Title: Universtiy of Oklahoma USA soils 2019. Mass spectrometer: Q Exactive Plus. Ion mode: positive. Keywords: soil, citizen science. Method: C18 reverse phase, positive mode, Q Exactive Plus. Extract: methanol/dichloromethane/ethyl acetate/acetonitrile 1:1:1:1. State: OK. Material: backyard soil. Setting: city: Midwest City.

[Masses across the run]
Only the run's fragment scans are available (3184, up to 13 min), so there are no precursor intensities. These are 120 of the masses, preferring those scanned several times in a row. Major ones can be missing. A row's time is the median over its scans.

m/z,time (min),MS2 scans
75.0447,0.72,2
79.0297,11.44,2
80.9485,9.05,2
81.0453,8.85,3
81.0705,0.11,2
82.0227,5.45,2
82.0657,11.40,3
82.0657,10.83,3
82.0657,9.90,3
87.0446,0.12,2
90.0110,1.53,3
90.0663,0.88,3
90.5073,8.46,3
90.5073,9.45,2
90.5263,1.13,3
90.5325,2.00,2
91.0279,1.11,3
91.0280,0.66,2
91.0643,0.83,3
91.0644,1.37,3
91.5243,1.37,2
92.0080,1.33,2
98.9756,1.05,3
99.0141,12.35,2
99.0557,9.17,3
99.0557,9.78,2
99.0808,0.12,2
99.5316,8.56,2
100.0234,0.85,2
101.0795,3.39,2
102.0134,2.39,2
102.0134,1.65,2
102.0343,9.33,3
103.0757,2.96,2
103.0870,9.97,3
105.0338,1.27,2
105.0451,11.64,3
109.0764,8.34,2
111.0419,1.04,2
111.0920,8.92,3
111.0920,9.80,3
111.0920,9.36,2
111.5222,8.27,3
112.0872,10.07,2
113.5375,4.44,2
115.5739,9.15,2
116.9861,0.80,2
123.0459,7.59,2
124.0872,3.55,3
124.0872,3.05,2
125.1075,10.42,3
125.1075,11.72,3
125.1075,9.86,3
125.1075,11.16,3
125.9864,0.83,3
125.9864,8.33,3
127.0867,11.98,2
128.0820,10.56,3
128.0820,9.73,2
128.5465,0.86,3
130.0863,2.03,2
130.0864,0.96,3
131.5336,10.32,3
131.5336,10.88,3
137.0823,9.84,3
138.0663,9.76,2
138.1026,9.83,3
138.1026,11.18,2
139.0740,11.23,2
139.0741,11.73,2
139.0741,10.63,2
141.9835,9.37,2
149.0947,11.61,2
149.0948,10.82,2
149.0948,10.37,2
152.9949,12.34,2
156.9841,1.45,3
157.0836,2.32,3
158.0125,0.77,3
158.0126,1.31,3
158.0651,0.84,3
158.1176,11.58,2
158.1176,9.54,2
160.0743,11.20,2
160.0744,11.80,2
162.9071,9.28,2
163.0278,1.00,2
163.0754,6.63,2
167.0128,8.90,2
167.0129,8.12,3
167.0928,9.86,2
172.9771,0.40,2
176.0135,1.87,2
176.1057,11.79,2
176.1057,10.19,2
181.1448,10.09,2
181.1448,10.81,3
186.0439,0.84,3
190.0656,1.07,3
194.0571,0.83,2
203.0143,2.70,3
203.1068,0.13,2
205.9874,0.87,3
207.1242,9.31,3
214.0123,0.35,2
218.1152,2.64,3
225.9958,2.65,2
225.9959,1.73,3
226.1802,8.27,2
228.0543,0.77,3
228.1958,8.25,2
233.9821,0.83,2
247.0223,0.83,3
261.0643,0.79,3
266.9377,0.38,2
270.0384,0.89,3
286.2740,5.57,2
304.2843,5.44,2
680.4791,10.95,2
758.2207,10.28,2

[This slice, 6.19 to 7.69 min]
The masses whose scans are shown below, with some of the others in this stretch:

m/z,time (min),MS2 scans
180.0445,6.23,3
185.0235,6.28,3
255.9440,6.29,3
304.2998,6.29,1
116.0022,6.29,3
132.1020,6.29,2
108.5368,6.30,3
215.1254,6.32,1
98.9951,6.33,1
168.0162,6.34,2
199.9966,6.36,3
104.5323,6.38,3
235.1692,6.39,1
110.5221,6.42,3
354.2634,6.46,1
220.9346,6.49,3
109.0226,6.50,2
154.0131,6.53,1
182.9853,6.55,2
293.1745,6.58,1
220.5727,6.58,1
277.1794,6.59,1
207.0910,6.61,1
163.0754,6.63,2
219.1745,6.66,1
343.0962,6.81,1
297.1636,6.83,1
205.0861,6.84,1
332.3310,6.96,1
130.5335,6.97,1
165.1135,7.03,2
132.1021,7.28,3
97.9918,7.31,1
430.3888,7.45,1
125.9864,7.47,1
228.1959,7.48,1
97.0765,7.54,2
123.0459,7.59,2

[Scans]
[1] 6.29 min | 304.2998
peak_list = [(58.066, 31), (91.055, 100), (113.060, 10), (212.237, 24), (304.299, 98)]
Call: [M]+ of C21H38N: Benzododecinium, CCCCCCCCCCCC[N+](C)(C)Cc1ccccc1, or an isomer much like it.
Peak assignments:
58.066 C3H8N+
91.055 C7H7+
212.237 C14H30N+
304.299 C21H38N+ precursor
Chance of each structure for C21H38N [M]+:
Benzododecinium, CCCCCCCCCCCC[N+](C)(C)Cc1ccccc1 48%
something else 52%

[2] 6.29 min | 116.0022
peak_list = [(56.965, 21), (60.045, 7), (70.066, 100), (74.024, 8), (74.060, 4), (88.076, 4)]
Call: No confident formula. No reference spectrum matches.

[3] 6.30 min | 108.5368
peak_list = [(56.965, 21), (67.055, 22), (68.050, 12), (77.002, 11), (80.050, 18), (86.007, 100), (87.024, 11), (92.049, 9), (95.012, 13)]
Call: No confident formula. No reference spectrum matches.

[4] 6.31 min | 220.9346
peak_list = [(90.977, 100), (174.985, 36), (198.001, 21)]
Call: Reads as inorganic or metal-containing ion. A better scan would help confirm this.

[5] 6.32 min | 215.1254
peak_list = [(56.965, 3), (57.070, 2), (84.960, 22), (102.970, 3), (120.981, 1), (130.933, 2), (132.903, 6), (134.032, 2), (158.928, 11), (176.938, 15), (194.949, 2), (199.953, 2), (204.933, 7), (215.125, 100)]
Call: Reads as inorganic or metal-containing ion.

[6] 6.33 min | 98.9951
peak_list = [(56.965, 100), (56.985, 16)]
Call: Reads as inorganic or metal-containing ion. A better scan would help confirm this.

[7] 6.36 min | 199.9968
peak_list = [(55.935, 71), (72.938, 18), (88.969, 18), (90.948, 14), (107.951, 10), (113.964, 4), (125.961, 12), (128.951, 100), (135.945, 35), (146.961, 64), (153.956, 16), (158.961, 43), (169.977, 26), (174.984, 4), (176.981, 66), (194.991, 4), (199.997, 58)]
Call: Reads as inorganic or metal-containing ion.

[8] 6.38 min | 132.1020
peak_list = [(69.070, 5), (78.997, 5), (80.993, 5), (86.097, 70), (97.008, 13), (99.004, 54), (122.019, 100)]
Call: Ion formula C6H14NO2+; adduct and structure open. Much of the strong signal is not assigned to this ion.

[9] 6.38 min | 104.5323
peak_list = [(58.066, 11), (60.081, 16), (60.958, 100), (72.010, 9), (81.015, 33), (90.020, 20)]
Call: No confident formula. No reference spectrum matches.

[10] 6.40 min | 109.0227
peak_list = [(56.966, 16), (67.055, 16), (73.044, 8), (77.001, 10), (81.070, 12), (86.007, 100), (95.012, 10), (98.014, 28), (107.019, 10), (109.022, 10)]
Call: No confident formula. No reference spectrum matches.

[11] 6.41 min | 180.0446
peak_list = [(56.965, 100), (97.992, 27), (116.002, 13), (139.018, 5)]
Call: Probably not a sample metabolite as such: calcium adduct ion, CaC6H10N3O+.

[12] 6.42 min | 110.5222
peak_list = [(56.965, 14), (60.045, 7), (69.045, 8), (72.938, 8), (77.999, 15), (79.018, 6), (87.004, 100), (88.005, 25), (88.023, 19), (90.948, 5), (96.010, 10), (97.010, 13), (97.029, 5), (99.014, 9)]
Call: No confident formula. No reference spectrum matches.

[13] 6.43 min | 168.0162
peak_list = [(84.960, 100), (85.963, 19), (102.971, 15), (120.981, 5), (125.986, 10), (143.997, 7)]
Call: Reads as inorganic or metal-containing ion.

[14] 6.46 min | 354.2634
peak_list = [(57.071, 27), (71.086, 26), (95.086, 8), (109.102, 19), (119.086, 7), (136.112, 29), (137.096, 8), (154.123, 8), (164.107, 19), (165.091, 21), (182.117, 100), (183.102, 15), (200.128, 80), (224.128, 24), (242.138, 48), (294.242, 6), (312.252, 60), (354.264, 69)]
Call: Ion formula C20H36NO4+; adduct and structure open.
Peak assignments:
57.071 C4H9+
71.086 C5H11+
95.086 C7H11+
109.102 C8H13+
119.086 C9H11+
136.112 C9H14N+
137.096 C9H13O+
154.123 C9H16NO+
164.107 C10H14NO+
165.091 C10H13O2+
182.117 C10H16NO2+
183.102 C10H15O3+
200.128 C10H18NO3+
224.128 C12H18NO3+
242.138 C12H20NO4+
312.252 C18H34NO3+
354.264 C20H36NO4+ precursor

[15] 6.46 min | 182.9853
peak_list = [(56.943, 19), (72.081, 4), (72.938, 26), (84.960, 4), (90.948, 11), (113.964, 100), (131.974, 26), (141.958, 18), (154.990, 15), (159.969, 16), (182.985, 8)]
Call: Reads as inorganic or metal-containing ion.

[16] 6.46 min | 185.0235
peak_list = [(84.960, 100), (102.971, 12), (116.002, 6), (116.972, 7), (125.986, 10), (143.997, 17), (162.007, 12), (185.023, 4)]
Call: Probably not a sample metabolite as such: calcium adduct ion, CaC5H9N2O3+.

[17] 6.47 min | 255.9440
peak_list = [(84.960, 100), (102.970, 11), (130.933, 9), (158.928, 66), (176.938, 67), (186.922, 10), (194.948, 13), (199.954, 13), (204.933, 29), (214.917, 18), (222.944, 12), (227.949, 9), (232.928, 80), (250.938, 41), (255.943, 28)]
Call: Reads as inorganic or metal-containing ion.

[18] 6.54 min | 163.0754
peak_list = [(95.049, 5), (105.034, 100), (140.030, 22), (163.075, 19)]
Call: Ion formula C10H11O2+; adduct and structure open.
Peak assignments:
95.049 C6H7O+
105.034 C7H5O+
163.075 C10H11O2+ precursor
Chance of each structure:
3-hydroxypropyl benzoate, O=C(OCCCO)c1ccccc1 as [M+H-H2O]+ 5%
Benzoylacetone, CC(=O)CC(=O)c1ccccc1 as [M+H]+ 5%
Allyl benzoate, C=CCOC(=O)c1ccccc1 as [M+H]+ 4%
something else 86%

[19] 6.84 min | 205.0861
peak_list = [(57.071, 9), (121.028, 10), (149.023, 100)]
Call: Ion formula C12H13O3+; adduct and structure open. Likely class: Benzene and substituted derivatives.
Peak assignments:
57.071 C4H9+
121.028 C7H5O2+
149.023 C8H5O3+

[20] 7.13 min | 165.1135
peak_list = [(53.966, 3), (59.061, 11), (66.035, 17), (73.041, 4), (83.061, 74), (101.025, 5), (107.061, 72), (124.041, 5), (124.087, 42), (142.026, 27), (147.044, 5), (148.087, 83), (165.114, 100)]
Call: Ion formula C8H13N4+; adduct and structure open.
Peak assignments:
59.061 C2H7N2+
66.035 C4H4N+
83.061 C4H7N2+
107.061 C6H7N2+
124.087 C6H10N3+
148.087 C8H10N3+
165.114 C8H13N4+ precursor

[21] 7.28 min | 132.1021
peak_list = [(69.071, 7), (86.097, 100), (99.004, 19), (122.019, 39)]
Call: Likely formula C6H13NO2 ([M+H]+, ion C6H14NO2+).
Peak assignments:
69.071 C5H9+
86.097 C5H12N+
Chance of each structure for C6H13NO2 [M+H]+:
Leucine, CC(C)CC(N)C(=O)O 30%
Isoleucine, CCC(C)C(N)C(=O)O 13%
Norleucine, CCCCC(N)C(=O)O 3%
something else 54%

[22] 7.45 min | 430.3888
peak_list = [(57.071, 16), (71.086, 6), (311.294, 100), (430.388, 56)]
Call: Ion formula C25H52NO4+; adduct and structure open. Likely class: Fatty Acyls.
Peak assignments:
57.071 C4H9+
71.086 C5H11+
311.294 C20H39O2+
430.388 C25H52NO4+ precursor
Chance of each structure for C25H52NO4 [M]+:
bis(2-hydroxyethyl)-methyl-(2-octadecanoyloxyethyl)azanium, CCCCCCCCCCCCCCCCCC(=O)OCC[N+](C)(CCO)CCO 36%
something else 64%

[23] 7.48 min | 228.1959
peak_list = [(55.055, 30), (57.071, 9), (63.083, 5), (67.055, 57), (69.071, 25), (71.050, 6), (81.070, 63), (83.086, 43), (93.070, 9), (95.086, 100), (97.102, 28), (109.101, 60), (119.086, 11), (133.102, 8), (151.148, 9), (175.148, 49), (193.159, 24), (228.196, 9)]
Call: Ion formula C13H26NO2+; adduct and structure open.
Peak assignments:
55.055 C4H7+
57.071 C4H9+
67.055 C5H7+
69.071 C5H9+
71.050 C4H7O+
81.070 C6H9+
83.086 C6H11+
93.070 C7H9+
95.086 C7H11+
97.102 C7H13+
109.101 C8H13+
119.086 C9H11+
133.102 C10H13+
151.148 C11H19+
175.148 C13H19+
193.159 C13H21O+
228.196 C13H26NO2+ precursor

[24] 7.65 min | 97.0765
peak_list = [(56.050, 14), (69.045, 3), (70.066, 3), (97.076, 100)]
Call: Ion formula C5H9N2+; adduct and structure open. Likely class: Azoles.
Peak assignments:
56.050 C3H6N+
69.045 C3H5N2+
70.066 C4H8N+
97.076 C5H9N2+ precursor

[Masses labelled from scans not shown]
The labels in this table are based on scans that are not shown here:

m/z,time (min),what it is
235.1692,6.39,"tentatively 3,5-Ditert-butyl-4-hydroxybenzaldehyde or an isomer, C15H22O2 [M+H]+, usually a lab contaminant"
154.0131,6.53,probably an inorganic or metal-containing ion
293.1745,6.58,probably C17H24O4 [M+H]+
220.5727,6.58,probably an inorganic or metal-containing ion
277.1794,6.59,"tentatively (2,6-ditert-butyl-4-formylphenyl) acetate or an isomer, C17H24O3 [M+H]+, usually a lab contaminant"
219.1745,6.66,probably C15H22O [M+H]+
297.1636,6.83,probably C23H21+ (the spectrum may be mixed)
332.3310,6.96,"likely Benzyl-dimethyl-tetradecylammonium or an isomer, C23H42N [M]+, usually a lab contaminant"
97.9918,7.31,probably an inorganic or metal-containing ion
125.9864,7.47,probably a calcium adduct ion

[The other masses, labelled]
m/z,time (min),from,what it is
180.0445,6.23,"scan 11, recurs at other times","probably a calcium adduct ion (perhaps background, or a peak's tail)"
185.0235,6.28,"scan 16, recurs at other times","probably a calcium adduct ion (perhaps background, or a peak's tail)"
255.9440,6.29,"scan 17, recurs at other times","probably an inorganic or metal-containing ion (perhaps background, or a peak's tail)"
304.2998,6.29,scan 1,"Benzododecinium or an isomer, C21H38N [M]+, usually a lab contaminant"
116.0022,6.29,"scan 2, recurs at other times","no label (perhaps background, or a peak's tail)"
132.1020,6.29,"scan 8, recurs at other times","probably C6H14NO2+ (the spectrum may be mixed) (perhaps background, or a peak's tail)"
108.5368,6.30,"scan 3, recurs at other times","no label (perhaps background, or a peak's tail)"
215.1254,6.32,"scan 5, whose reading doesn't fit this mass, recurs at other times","no label (perhaps background, or a peak's tail)"
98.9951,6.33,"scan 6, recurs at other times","probably an inorganic or metal-containing ion (perhaps background, or a peak's tail)"
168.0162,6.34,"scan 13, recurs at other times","probably an inorganic or metal-containing ion (perhaps background, or a peak's tail)"
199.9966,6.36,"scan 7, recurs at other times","probably an inorganic or metal-containing ion (perhaps background, or a peak's tail)"
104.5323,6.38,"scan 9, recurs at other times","no label (perhaps background, or a peak's tail)"
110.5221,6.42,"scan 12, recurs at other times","no label (perhaps background, or a peak's tail)"
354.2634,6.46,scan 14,C20H36NO4+
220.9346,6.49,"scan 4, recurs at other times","probably an inorganic or metal-containing ion (perhaps background, or a peak's tail)"
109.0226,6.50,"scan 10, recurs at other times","no label (perhaps background, or a peak's tail)"
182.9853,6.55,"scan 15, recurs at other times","probably an inorganic or metal-containing ion (perhaps background, or a peak's tail)"
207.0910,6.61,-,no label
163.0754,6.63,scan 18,C10H11O2+
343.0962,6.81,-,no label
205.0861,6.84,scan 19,C12H13O3+
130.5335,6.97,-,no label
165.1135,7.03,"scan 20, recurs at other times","C8H13N4+ (perhaps background, or a peak's tail)"
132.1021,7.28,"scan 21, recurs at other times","probably C6H13NO2 [M+H]+ (perhaps background, or a peak's tail)"
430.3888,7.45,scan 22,C25H52NO4+
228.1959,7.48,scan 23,C13H26NO2+
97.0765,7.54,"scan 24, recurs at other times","C5H9N2+ (perhaps background, or a peak's tail)"
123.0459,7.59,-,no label